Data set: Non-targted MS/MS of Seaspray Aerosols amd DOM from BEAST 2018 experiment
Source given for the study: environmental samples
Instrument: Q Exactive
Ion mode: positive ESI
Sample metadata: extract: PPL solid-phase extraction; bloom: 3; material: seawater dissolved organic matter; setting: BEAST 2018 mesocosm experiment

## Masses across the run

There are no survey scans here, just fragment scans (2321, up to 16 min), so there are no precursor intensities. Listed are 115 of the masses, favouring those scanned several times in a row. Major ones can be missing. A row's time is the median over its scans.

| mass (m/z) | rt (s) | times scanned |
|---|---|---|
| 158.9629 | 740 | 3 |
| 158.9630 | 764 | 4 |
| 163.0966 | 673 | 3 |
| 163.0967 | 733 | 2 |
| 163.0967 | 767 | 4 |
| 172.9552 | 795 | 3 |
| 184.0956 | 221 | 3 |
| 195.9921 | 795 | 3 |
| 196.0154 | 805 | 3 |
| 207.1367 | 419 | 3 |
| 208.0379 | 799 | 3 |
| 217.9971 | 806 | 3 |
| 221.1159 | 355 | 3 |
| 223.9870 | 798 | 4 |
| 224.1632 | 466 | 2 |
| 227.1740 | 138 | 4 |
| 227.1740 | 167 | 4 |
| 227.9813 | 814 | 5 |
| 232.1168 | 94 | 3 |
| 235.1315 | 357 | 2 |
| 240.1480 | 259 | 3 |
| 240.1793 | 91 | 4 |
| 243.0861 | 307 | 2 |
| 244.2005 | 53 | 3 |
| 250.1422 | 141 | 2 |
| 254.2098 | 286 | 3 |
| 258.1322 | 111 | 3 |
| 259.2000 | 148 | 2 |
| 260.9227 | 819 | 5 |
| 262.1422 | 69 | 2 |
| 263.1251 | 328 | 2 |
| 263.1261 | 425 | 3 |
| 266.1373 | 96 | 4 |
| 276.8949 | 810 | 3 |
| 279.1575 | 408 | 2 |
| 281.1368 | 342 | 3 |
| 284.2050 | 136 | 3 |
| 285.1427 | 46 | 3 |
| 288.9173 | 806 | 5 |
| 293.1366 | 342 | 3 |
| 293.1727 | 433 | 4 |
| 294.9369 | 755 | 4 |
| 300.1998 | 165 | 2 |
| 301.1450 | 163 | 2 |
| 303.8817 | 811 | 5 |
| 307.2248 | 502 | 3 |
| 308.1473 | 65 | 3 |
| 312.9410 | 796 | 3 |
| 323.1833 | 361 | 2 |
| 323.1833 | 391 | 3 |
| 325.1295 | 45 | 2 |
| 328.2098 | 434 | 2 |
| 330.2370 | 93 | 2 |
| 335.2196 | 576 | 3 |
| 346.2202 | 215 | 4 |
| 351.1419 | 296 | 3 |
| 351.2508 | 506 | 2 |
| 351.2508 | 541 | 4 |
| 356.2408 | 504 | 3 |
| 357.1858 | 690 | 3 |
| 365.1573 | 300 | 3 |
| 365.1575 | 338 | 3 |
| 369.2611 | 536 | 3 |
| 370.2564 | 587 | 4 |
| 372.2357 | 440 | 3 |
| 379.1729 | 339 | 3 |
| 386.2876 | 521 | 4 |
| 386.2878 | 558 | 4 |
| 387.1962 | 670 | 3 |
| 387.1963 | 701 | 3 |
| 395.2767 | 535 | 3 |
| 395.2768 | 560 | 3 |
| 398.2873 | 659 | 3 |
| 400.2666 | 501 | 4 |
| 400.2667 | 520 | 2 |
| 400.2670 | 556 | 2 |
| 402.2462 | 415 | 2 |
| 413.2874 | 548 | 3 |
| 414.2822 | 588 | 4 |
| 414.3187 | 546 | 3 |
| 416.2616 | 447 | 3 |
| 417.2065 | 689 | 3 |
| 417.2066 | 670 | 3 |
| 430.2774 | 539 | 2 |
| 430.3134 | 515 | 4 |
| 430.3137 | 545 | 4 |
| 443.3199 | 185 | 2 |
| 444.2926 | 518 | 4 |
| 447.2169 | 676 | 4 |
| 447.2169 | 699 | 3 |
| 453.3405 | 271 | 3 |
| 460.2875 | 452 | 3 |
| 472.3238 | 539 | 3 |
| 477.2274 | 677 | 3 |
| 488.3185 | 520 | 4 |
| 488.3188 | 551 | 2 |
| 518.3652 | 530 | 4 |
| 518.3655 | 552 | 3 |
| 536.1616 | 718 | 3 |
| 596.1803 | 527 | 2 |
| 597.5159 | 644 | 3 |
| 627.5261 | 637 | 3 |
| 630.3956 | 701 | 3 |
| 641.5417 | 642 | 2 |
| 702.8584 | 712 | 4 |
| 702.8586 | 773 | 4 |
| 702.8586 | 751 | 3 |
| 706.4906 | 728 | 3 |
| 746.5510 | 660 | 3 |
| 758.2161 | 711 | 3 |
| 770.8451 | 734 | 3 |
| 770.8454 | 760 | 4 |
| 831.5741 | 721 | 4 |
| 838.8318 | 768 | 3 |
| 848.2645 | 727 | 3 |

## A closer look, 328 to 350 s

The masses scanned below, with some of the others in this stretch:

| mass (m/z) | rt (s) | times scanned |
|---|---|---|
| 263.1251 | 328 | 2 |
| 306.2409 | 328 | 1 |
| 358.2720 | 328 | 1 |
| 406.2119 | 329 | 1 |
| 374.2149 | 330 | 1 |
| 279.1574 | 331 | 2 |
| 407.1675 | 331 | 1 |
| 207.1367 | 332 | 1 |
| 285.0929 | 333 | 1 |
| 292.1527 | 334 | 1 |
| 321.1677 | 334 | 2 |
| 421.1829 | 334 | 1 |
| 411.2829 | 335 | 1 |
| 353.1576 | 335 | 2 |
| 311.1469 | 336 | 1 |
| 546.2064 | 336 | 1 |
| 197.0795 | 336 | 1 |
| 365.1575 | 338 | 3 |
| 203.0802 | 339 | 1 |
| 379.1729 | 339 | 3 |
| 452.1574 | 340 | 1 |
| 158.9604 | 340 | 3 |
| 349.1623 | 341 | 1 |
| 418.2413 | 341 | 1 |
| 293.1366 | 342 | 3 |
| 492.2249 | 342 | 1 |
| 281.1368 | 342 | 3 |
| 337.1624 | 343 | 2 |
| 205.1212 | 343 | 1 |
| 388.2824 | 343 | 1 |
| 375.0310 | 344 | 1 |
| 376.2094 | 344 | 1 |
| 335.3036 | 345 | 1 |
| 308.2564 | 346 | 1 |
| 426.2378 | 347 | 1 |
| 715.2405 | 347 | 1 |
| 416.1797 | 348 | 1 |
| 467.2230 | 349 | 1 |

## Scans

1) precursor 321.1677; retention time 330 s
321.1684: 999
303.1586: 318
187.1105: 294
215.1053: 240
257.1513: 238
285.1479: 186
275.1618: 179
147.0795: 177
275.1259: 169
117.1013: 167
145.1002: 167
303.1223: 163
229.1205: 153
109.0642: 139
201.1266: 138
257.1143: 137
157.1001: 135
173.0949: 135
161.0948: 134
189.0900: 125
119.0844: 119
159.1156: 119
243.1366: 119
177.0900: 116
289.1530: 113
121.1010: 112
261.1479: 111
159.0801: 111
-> Composition C18H25O5+; not identified further. Confidence 0.97.
Fragment ions: 321.1684: precursor | 275.1618: C17H23O3+ | 275.1259: C16H19O4+ | 257.1513: C17H21O2+ | 243.1366: C16H19O2+ | 229.1205: C15H17O2+ | 215.1053: C14H15O2+ | 201.1266: C14H17O+ | 189.0900: C12H13O2+ | 187.1105: C13H15O+ | 177.0900: C11H13O2+ | 173.0949: C12H13O+ | 161.0948: C11H13O+ | 159.1156: C12H15+ | 159.0801: C11H11O+ | 157.1001: C12H13+ | 147.0795: C10H11O+ | 145.1002: C11H13+ | 121.1010: C9H13+ | 119.0844: C9H11+ | 109.0642: C7H9O+

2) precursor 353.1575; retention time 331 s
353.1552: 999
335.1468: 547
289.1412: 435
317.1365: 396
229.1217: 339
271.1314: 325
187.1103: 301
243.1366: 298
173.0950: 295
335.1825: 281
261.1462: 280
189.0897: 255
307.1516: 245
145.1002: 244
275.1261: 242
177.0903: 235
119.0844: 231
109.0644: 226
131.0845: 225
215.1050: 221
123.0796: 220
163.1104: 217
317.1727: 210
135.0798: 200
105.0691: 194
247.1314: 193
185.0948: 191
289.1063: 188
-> C18H25O7+; most likely C18H24O7 as [M+H]+. No structure assigned. Confidence 0.92.
Fragment ions: 353.1552: precursor | 335.1468: C18H23O6+ | 317.1365: C18H21O5+ | 307.1516: C17H23O5+ | 289.1412: C17H21O4+ | 275.1261: C16H19O4+ | 271.1314: C17H19O3+ | 261.1462: C16H21O3+ | 247.1314: C15H19O3+ | 243.1366: C16H19O2+ | 229.1217: C15H17O2+ | 215.1050: C14H15O2+ | 189.0897: C12H13O2+ | 187.1103: C13H15O+ | 185.0948: C13H13O+ | 177.0903: C11H13O2+ | 173.0950: C12H13O+ | 163.1104: C11H15O+ | 145.1002: C11H13+ | 135.0798: C9H11O+ | 131.0845: C10H11+ | 123.0796: C8H11O+ | 119.0844: C9H11+ | 109.0644: C7H9O+ | 105.0691: C8H9+

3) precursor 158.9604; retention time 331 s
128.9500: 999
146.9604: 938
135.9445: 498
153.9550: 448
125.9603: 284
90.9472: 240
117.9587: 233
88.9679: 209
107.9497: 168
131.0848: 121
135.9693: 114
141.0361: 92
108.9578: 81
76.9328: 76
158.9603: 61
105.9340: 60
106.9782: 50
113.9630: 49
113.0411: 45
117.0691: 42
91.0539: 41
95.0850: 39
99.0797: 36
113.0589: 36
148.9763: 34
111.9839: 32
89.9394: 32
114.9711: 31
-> Reads as inorganic or metal-containing ion. Confidence 0.80.

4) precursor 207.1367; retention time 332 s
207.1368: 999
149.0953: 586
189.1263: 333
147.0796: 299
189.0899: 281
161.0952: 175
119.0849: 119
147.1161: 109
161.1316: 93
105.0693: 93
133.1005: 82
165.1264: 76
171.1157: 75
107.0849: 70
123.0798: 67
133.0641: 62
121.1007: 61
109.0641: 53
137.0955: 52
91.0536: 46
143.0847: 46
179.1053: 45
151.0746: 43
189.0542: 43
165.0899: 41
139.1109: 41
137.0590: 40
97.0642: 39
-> Composition C13H19O2+; not identified further. Confidence 0.99.
Fragment ions: 207.1368: precursor | 189.1263: C13H17O+ | 179.1053: C11H15O2+ | 171.1157: C13H15+ | 165.1264: C11H17O+ | 165.0899: C10H13O2+ | 161.1316: C12H17+ | 161.0952: C11H13O+ | 151.0746: C9H11O2+ | 149.0953: C10H13O+ | 147.1161: C11H15+ | 147.0796: C10H11O+ | 143.0847: C11H11+ | 139.1109: C9H15O+ | 137.0955: C9H13O+ | 137.0590: C8H9O2+ | 133.1005: C10H13+ | 133.0641: C9H9O+ | 123.0798: C8H11O+ | 121.1007: C9H13+ | 119.0849: C9H11+ | 109.0641: C7H9O+ | 107.0849: C8H11+ | 105.0693: C8H9+ | 97.0642: C6H9O+ | 91.0536: C7H7+

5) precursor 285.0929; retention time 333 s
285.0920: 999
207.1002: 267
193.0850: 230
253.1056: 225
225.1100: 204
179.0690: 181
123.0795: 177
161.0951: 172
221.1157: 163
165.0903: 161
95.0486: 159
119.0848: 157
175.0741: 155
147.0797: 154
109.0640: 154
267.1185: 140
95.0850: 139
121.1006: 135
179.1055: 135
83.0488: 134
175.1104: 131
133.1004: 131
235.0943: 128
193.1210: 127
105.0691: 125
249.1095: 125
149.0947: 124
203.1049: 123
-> C11H18NaO7+; most likely C11H18O7 as [M+Na]+. No structure assigned. Confidence 0.90. Class: Carboxylic acids and derivatives. This ion alone may not settle the call.
Fragment ions: 285.0920: precursor | 193.0850: C11H13O3+ | 179.0690: C10H11O3+ | 165.0903: C10H13O2+ | 149.0947: C10H13O+ | 147.0797: C10H11O+ | 133.1004: C10H13+ | 123.0795: C8H11O+ | 121.1006: C9H13+ | 119.0848: C9H11+ | 109.0640: C7H9O+ | 105.0691: C8H9+ | 95.0850: C7H11+ | 95.0486: C6H7O+ | 83.0488: C5H7O+

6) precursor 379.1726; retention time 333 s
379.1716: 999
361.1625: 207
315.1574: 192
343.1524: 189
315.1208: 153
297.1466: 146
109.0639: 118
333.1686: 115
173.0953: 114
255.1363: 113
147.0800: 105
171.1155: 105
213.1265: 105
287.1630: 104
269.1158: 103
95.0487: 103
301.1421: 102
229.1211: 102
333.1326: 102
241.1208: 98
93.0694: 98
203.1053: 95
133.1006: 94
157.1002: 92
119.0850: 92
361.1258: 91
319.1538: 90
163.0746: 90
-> C20H27O7+; most likely C20H26O7 as [M+H]+. No structure assigned. Confidence 0.90.
Fragment ions: 379.1716: precursor | 361.1625: C20H25O6+ | 343.1524: C20H23O5+ | 315.1574: C19H23O4+ | 315.1208: C18H19O5+ | 301.1421: C18H21O4+ | 297.1466: C19H21O3+ | 287.1630: C18H23O3+ | 269.1158: C17H17O3+ | 255.1363: C17H19O2+ | 241.1208: C16H17O2+ | 229.1211: C15H17O2+ | 213.1265: C15H17O+ | 203.1053: C13H15O2+ | 173.0953: C12H13O+ | 171.1155: C13H15+ | 163.0746: C10H11O2+ | 157.1002: C12H13+ | 147.0800: C10H11O+ | 133.1006: C10H13+ | 119.0850: C9H11+ | 109.0639: C7H9O+ | 95.0487: C6H7O+ | 93.0694: C7H9+

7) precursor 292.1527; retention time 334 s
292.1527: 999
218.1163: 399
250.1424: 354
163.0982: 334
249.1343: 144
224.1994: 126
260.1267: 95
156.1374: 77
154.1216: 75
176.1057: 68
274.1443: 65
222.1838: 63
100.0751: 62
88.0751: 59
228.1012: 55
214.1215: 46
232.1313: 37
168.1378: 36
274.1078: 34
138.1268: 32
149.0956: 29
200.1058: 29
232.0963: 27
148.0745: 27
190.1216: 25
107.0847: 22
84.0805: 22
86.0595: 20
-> C16H22NO4+; most likely C16H21NO4 as [M+H]+. No structure assigned. Confidence 0.97.
Fragment ions: 292.1527: precursor | 260.1267: C15H18NO3+ | 250.1424: C14H20NO3+ | 249.1343: C14H19NO3+• | 232.1313: C14H18NO2+ | 232.0963: C13H14NO3+ | 228.1012: C14H14NO2+ | 218.1163: C13H16NO2+ | 214.1215: C14H16NO+ | 200.1058: C13H14NO+ | 190.1216: C12H16NO+ | 176.1057: C11H14NO+ | 168.1378: C10H18NO+ | 163.0982: C10H13NO+• | 156.1374: C9H18NO+ | 154.1216: C9H16NO+ | 149.0956: C10H13O+ | 148.0745: C9H10NO+ | 138.1268: C9H16N+ | 107.0847: C8H11+ | 100.0751: C5H10NO+ | 88.0751: C4H10NO+ | 86.0595: C4H8NO+ | 84.0805: C5H10N+

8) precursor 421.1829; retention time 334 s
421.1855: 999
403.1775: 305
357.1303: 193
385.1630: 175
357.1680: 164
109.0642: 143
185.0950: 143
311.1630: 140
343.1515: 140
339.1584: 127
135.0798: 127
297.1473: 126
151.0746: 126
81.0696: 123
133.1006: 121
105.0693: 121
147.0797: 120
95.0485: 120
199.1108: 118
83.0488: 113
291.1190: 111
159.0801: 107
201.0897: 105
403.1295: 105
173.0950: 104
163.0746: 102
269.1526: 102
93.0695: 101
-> C22H29O8+; most likely C22H28O8 as [M+H]+. No structure assigned. Confidence 0.83.
Fragment ions: 421.1855: precursor | 385.1630: C22H25O6+ | 357.1680: C21H25O5+ | 357.1303: C20H21O6+ | 343.1515: C20H23O5+ | 311.1630: C20H23O3+ | 297.1473: C19H21O3+ | 269.1526: C18H21O2+ | 201.0897: C13H13O2+ | 199.1108: C14H15O+ | 185.0950: C13H13O+ | 173.0950: C12H13O+ | 163.0746: C10H11O2+ | 159.0801: C11H11O+ | 151.0746: C9H11O2+ | 147.0797: C10H11O+ | 135.0798: C9H11O+ | 133.1006: C10H13+ | 109.0642: C7H9O+ | 105.0693: C8H9+ | 95.0485: C6H7O+ | 93.0695: C7H9+ | 83.0488: C5H7O+ | 81.0696: C6H9+

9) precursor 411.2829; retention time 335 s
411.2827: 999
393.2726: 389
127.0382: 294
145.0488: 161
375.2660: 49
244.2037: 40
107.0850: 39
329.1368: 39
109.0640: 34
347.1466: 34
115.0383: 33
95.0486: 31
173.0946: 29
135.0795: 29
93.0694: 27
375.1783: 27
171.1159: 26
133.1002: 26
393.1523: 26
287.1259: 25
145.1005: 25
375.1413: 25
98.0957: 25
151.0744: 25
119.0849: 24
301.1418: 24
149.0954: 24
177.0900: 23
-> C22H39N2O5+; most likely C22H38N2O5 as [M+H]+. No structure assigned. Confidence 0.87.
Fragment ions: 411.2827: precursor | 393.2726: C22H37N2O4+ | 244.2037: C17H26N+ | 177.0900: C11H13O2+ | 173.0946: C12H13O+ | 171.1159: C13H15+ | 151.0744: C9H11O2+ | 149.0954: C10H13O+ | 145.1005: C11H13+ | 145.0488: C6H9O4+ | 135.0795: C9H11O+ | 133.1002: C10H13+ | 127.0382: C6H7O3+ | 119.0849: C9H11+ | 115.0383: C5H7O3+ | 109.0640: C7H9O+ | 107.0850: C8H11+ | 98.0957: C6H12N+ | 95.0486: C6H7O+ | 93.0694: C7H9+

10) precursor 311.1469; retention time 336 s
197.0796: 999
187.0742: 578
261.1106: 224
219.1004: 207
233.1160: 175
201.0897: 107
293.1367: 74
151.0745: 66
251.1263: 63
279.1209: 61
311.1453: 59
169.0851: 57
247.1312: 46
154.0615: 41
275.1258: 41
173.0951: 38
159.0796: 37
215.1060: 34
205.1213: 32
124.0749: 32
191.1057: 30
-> [M+H]+ of C16H22O6; a weak lead is COC1=C(OC)C(=O)C(CCC(C)CCC(=O)O)=C(C)C1=O or something close to it. Confidence 0.50.
Ranked candidates for C16H22O6 [M+H]+: 0.21 COC1=C(OC)C(=O)C(CCC(C)CCC(=O)O)=C(C)C1=O | 0.79 not listed
Fragment ions: 311.1453: precursor | 293.1367: C16H21O5+ | 279.1209: C15H19O5+ | 275.1258: C16H19O4+ | 261.1106: C15H17O4+ | 251.1263: C14H19O4+ | 247.1312: C15H19O3+ | 233.1160: C14H17O3+ | 219.1004: C13H15O3+ | 201.0897: C13H13O2+ | 197.0796: C10H13O4+ | 169.0851: C9H13O3+ | 151.0745: C9H11O2+

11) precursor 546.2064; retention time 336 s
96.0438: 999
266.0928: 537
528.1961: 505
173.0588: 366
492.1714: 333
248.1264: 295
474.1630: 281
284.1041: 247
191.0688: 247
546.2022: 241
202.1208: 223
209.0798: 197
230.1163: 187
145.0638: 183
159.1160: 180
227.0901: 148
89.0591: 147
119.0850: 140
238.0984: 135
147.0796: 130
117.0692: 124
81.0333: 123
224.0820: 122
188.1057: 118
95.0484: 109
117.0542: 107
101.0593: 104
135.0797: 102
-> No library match. Tentative formulas, best first: C29H31F3NO6+, score 0.10. Precursor loses H2O to 528.1961. Fragments with one fitting formula: 159.1160 C12H15+, 135.0797 C9H11O+, 119.0850 C9H11+, 117.0692 C9H9+, 117.0542 C5H9O3+, 101.0593 C5H9O2+, 96.0438 C5H6NO+, 95.0484 C6H7O+, 89.0591 C4H9O2+, 81.0333 C5H5O+.

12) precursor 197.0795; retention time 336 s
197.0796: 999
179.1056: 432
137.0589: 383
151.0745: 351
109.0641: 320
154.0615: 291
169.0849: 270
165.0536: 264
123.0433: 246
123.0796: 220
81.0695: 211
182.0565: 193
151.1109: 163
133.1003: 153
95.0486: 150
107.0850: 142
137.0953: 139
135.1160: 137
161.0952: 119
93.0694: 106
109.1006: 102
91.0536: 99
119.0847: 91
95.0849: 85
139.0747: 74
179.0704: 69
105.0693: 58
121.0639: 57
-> Composition C10H13O4+; not identified further. Confidence 1.00.
Fragment ions: 197.0796: precursor | 182.0565: C9H10O4+• | 169.0849: C9H13O3+ | 165.0536: C9H9O3+ | 154.0615: C8H10O3+• | 151.0745: C9H11O2+ | 139.0747: C8H11O2+ | 137.0589: C8H9O2+ | 123.0796: C8H11O+ | 123.0433: C7H7O2+ | 121.0639: C8H9O+ | 119.0847: C9H11+ | 109.1006: C8H13+ | 109.0641: C7H9O+ | 107.0850: C8H11+ | 105.0693: C8H9+ | 95.0849: C7H11+ | 95.0486: C6H7O+ | 93.0694: C7H9+ | 91.0536: C7H7+ | 81.0695: C6H9+

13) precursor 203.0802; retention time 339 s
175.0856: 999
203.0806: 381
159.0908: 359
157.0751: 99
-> Composition C11H11N2O2+; not identified further. Confidence 1.00.
Fragment ions: 203.0806: precursor | 175.0856: C10H11N2O+ | 159.0908: C10H11N2+ | 157.0751: C10H9N2+

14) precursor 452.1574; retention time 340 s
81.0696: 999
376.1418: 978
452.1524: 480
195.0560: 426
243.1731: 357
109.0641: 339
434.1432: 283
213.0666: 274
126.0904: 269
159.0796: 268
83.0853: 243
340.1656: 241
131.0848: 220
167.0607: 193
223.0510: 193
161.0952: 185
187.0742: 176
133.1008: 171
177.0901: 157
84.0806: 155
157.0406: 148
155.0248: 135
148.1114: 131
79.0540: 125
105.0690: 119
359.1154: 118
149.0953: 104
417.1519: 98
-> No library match. Tentative formulas, best first: C18H32NO8P2+, score 0.18. Fragments with one fitting formula: 149.0953 C10H13O+, 148.1114 C10H14N+, 131.0848 C10H11+, 126.0904 C7H12NO+, 109.0641 C7H9O+, 105.0690 C8H9+, 84.0806 C5H10N+, 83.0853 C6H11+, 81.0696 C6H9+, 79.0540 C6H7+. Possible markers: 84.0806 (lysine or pipecolate immonium).

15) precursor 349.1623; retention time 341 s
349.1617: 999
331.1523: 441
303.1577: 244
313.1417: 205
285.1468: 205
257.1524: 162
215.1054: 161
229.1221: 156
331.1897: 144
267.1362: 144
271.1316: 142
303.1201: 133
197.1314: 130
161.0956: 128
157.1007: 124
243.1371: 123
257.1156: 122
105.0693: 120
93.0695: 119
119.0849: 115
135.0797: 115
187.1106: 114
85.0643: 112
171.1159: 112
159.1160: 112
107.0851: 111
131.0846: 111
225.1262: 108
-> C19H25O6+; most likely C19H24O6 as [M+H]+. No structure assigned. Confidence 0.85.
Fragment ions: 349.1617: precursor | 331.1523: C19H23O5+ | 313.1417: C19H21O4+ | 303.1577: C18H23O4+ | 303.1201: C17H19O5+ | 285.1468: C18H21O3+ | 271.1316: C17H19O3+ | 267.1362: C18H19O2+ | 257.1524: C17H21O2+ | 257.1156: C16H17O3+ | 243.1371: C16H19O2+ | 225.1262: C16H17O+ | 215.1054: C14H15O2+ | 197.1314: C15H17+ | 187.1106: C13H15O+ | 171.1159: C13H15+ | 161.0956: C11H13O+ | 159.1160: C12H15+ | 157.1007: C12H13+ | 135.0797: C9H11O+ | 131.0846: C10H11+ | 119.0849: C9H11+ | 107.0851: C8H11+ | 105.0693: C8H9+ | 93.0695: C7H9+ | 85.0643: C5H9O+

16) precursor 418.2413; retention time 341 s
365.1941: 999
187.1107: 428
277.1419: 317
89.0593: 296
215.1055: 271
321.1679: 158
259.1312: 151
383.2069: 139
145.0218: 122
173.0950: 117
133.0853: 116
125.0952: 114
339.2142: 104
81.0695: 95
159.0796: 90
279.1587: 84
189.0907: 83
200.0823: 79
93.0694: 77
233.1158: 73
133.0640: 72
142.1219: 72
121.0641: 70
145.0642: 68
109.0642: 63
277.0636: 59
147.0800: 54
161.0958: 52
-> Best ion formula, uncertain: C20H36NO8+. Confidence 0.53.
Fragment ions: 365.1941: C20H29O6+ | 339.2142: C19H31O5+ | 321.1679: C18H25O5+ | 215.1055: C14H15O2+ | 189.0907: C12H13O2+ | 187.1107: C13H15O+ | 173.0950: C12H13O+ | 161.0958: C11H13O+ | 159.0796: C11H11O+ | 147.0800: C10H11O+ | 145.0642: C10H9O+ | 133.0853: C6H13O3+ | 133.0640: C9H9O+ | 125.0952: C8H13O+ | 121.0641: C8H9O+ | 109.0642: C7H9O+ | 93.0694: C7H9+ | 89.0593: C4H9O2+ | 81.0695: C6H9+

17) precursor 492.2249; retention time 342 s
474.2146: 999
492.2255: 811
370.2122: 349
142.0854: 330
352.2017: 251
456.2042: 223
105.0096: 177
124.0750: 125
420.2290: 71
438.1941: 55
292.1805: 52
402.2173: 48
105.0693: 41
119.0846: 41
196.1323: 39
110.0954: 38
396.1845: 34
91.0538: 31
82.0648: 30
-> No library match. No formula scored well. Precursor loses H2O to 474.2146, 2 H2O to 456.2042. Fragments with one fitting formula: 142.0854 C7H12NO2+, 124.0750 C7H10NO+.

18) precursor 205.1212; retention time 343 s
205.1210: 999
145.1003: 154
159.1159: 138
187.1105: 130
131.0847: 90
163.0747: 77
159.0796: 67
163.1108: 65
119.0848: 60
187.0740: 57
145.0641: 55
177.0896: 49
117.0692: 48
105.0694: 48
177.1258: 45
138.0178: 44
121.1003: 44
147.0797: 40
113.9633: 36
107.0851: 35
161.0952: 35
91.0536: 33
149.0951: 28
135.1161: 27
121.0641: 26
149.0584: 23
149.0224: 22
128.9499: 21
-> Composition C13H17O2+; not identified further. Confidence 1.00.
Fragment ions: 205.1210: precursor | 187.1105: C13H15O+ | 177.1258: C12H17O+ | 177.0896: C11H13O2+ | 163.1108: C11H15O+ | 163.0747: C10H11O2+ | 161.0952: C11H13O+ | 159.1159: C12H15+ | 159.0796: C11H11O+ | 149.0951: C10H13O+ | 149.0584: C9H9O2+ | 147.0797: C10H11O+ | 145.1003: C11H13+ | 145.0641: C10H9O+ | 135.1161: C10H15+ | 131.0847: C10H11+ | 121.1003: C9H13+ | 121.0641: C8H9O+ | 119.0848: C9H11+ | 117.0692: C9H9+ | 107.0851: C8H11+ | 105.0694: C8H9+ | 91.0536: C7H7+

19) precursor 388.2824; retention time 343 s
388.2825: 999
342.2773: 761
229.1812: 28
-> Composition C24H38NO3+; not identified further. Confidence 1.00.
Fragment ions: 388.2825: precursor | 342.2773: C23H36NO+

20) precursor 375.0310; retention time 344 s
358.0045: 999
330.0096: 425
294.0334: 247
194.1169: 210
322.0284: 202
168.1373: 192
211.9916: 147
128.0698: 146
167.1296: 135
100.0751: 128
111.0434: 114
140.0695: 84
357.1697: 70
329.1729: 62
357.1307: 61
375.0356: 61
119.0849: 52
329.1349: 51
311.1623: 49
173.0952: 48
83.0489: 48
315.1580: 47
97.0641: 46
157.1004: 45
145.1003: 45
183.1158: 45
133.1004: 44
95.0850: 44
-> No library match. Tentative formulas, best first: C11H12N4O9P+, score 0.61; C17H16BrN2O3+, score 0.28; C15H17Cl2N2O3S+, score 0.10. Top candidate: [M+H]+ of C11H11N4O9P. If C11H12N4O9P+: fragments: 358.0045 C11H9N3O9P+, 330.0096 C10H9N3O8P+, 140.0695 C7H10NO2+, 119.0849 C9H11+, 111.0434 C6H7O2+, 97.0641 C6H9O+, 83.0489 C5H7O+. Precursor loses NH3 to 358.0045, CH3NO to 330.0096.

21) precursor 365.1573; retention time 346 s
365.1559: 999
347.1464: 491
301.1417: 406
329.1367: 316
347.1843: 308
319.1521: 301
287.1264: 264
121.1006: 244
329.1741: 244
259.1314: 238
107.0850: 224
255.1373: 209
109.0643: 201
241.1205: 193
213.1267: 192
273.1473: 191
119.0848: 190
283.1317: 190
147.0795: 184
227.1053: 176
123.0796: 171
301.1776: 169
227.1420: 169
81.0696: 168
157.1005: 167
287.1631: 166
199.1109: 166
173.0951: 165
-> C19H25O7+; most likely C19H24O7 as [M+H]+. No structure assigned. Confidence 0.86.
Fragment ions: 365.1559: precursor | 347.1464: C19H23O6+ | 329.1367: C19H21O5+ | 319.1521: C18H23O5+ | 301.1417: C18H21O4+ | 287.1631: C18H23O3+ | 287.1264: C17H19O4+ | 283.1317: C18H19O3+ | 273.1473: C17H21O3+ | 259.1314: C16H19O3+ | 255.1373: C17H19O2+ | 241.1205: C16H17O2+ | 227.1420: C16H19O+ | 227.1053: C15H15O2+ | 213.1267: C15H17O+ | 199.1109: C14H15O+ | 173.0951: C12H13O+ | 157.1005: C12H13+ | 147.0795: C10H11O+ | 123.0796: C8H11O+ | 121.1006: C9H13+ | 119.0848: C9H11+ | 109.0643: C7H9O+ | 107.0850: C8H11+ | 81.0696: C6H9+

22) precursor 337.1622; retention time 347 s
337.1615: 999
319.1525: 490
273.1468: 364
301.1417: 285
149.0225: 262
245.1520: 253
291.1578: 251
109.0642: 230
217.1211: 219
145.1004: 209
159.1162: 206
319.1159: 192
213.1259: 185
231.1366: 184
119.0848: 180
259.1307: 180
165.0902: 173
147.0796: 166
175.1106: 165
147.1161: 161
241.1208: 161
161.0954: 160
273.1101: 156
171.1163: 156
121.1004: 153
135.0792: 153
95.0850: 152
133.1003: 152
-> C18H25O6+; most likely C18H24O6 as [M+H]+. No structure assigned. Confidence 0.91.
Fragment ions: 337.1615: precursor | 319.1525: C18H23O5+ | 301.1417: C18H21O4+ | 291.1578: C17H23O4+ | 273.1468: C17H21O3+ | 273.1101: C16H17O4+ | 259.1307: C16H19O3+ | 245.1520: C16H21O2+ | 241.1208: C16H17O2+ | 231.1366: C15H19O2+ | 217.1211: C14H17O2+ | 213.1259: C15H17O+ | 175.1106: C12H15O+ | 171.1163: C13H15+ | 165.0902: C10H13O2+ | 161.0954: C11H13O+ | 159.1162: C12H15+ | 149.0225: C8H5O3+ | 147.1161: C11H15+ | 147.0796: C10H11O+ | 145.1004: C11H13+ | 135.0792: C9H11O+ | 133.1003: C10H13+ | 121.1004: C9H13+ | 119.0848: C9H11+ | 109.0642: C7H9O+ | 95.0850: C7H11+

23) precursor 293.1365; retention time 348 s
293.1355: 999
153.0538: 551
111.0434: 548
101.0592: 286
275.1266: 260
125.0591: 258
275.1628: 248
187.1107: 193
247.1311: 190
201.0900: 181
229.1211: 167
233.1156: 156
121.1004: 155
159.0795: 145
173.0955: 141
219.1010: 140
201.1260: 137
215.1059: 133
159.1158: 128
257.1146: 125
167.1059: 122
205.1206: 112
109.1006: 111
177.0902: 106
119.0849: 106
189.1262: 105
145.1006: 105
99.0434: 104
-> Composition C16H21O5+; not identified further. Confidence 0.98.
Fragment ions: 293.1355: precursor | 275.1266: C16H19O4+ | 257.1146: C16H17O3+ | 247.1311: C15H19O3+ | 233.1156: C14H17O3+ | 229.1211: C15H17O2+ | 219.1010: C13H15O3+ | 215.1059: C14H15O2+ | 205.1206: C13H17O2+ | 201.1260: C14H17O+ | 201.0900: C13H13O2+ | 189.1262: C13H17O+ | 187.1107: C13H15O+ | 177.0902: C11H13O2+ | 173.0955: C12H13O+ | 167.1059: C10H15O2+ | 159.1158: C12H15+ | 159.0795: C11H11O+ | 153.0538: C8H9O3+ | 145.1006: C11H13+ | 125.0591: C7H9O2+ | 121.1004: C9H13+ | 119.0849: C9H11+ | 111.0434: C6H7O2+ | 109.1006: C8H13+ | 101.0592: C5H9O2+ | 99.0434: C5H7O2+

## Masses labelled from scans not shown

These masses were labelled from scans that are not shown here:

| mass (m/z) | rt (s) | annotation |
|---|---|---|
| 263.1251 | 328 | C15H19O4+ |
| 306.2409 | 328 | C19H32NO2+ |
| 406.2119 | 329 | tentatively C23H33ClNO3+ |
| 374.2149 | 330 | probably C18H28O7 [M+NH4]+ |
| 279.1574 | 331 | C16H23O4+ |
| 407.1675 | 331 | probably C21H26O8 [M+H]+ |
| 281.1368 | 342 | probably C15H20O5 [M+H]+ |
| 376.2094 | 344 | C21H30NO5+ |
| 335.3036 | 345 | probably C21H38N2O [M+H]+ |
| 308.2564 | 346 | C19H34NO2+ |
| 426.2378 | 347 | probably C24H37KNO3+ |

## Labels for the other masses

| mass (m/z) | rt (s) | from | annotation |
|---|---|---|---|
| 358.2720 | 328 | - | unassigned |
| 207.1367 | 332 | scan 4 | C13H19O2+ |
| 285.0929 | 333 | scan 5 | probably C11H18O7 [M+Na]+ |
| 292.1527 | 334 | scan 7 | probably C16H21NO4 [M+H]+ |
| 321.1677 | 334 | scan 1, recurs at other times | C18H25O5+ (perhaps background, or a peak's tail) |
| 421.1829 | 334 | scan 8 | probably C22H28O8 [M+H]+ |
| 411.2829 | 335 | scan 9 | probably C22H38N2O5 [M+H]+ |
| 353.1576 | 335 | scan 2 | probably C18H24O7 [M+H]+ |
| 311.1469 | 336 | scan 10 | tentatively COC1=C(OC)C(=O)C(CCC(C)CCC(=O)O)=C(C)C1=O or an isomer, C16H22O6 [M+H]+ |
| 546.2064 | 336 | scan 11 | unassigned |
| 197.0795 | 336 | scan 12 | C10H13O4+ |
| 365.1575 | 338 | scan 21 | probably C19H24O7 [M+H]+ |
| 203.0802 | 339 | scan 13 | C11H11N2O2+ |
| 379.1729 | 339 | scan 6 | probably C20H26O7 [M+H]+ |
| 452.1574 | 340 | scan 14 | unassigned |
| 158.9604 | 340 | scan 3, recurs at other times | probably an inorganic or metal-containing ion (perhaps background, or a peak's tail) |
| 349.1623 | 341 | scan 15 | probably C19H24O6 [M+H]+ |
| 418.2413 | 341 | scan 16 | tentatively C20H36NO8+ |
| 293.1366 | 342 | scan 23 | C16H21O5+ |
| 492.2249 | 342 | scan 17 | unassigned |
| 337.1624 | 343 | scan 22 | probably C18H24O6 [M+H]+ |
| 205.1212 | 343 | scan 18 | C13H17O2+ |
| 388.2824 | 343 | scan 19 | C24H38NO3+ |
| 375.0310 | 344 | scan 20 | unassigned |
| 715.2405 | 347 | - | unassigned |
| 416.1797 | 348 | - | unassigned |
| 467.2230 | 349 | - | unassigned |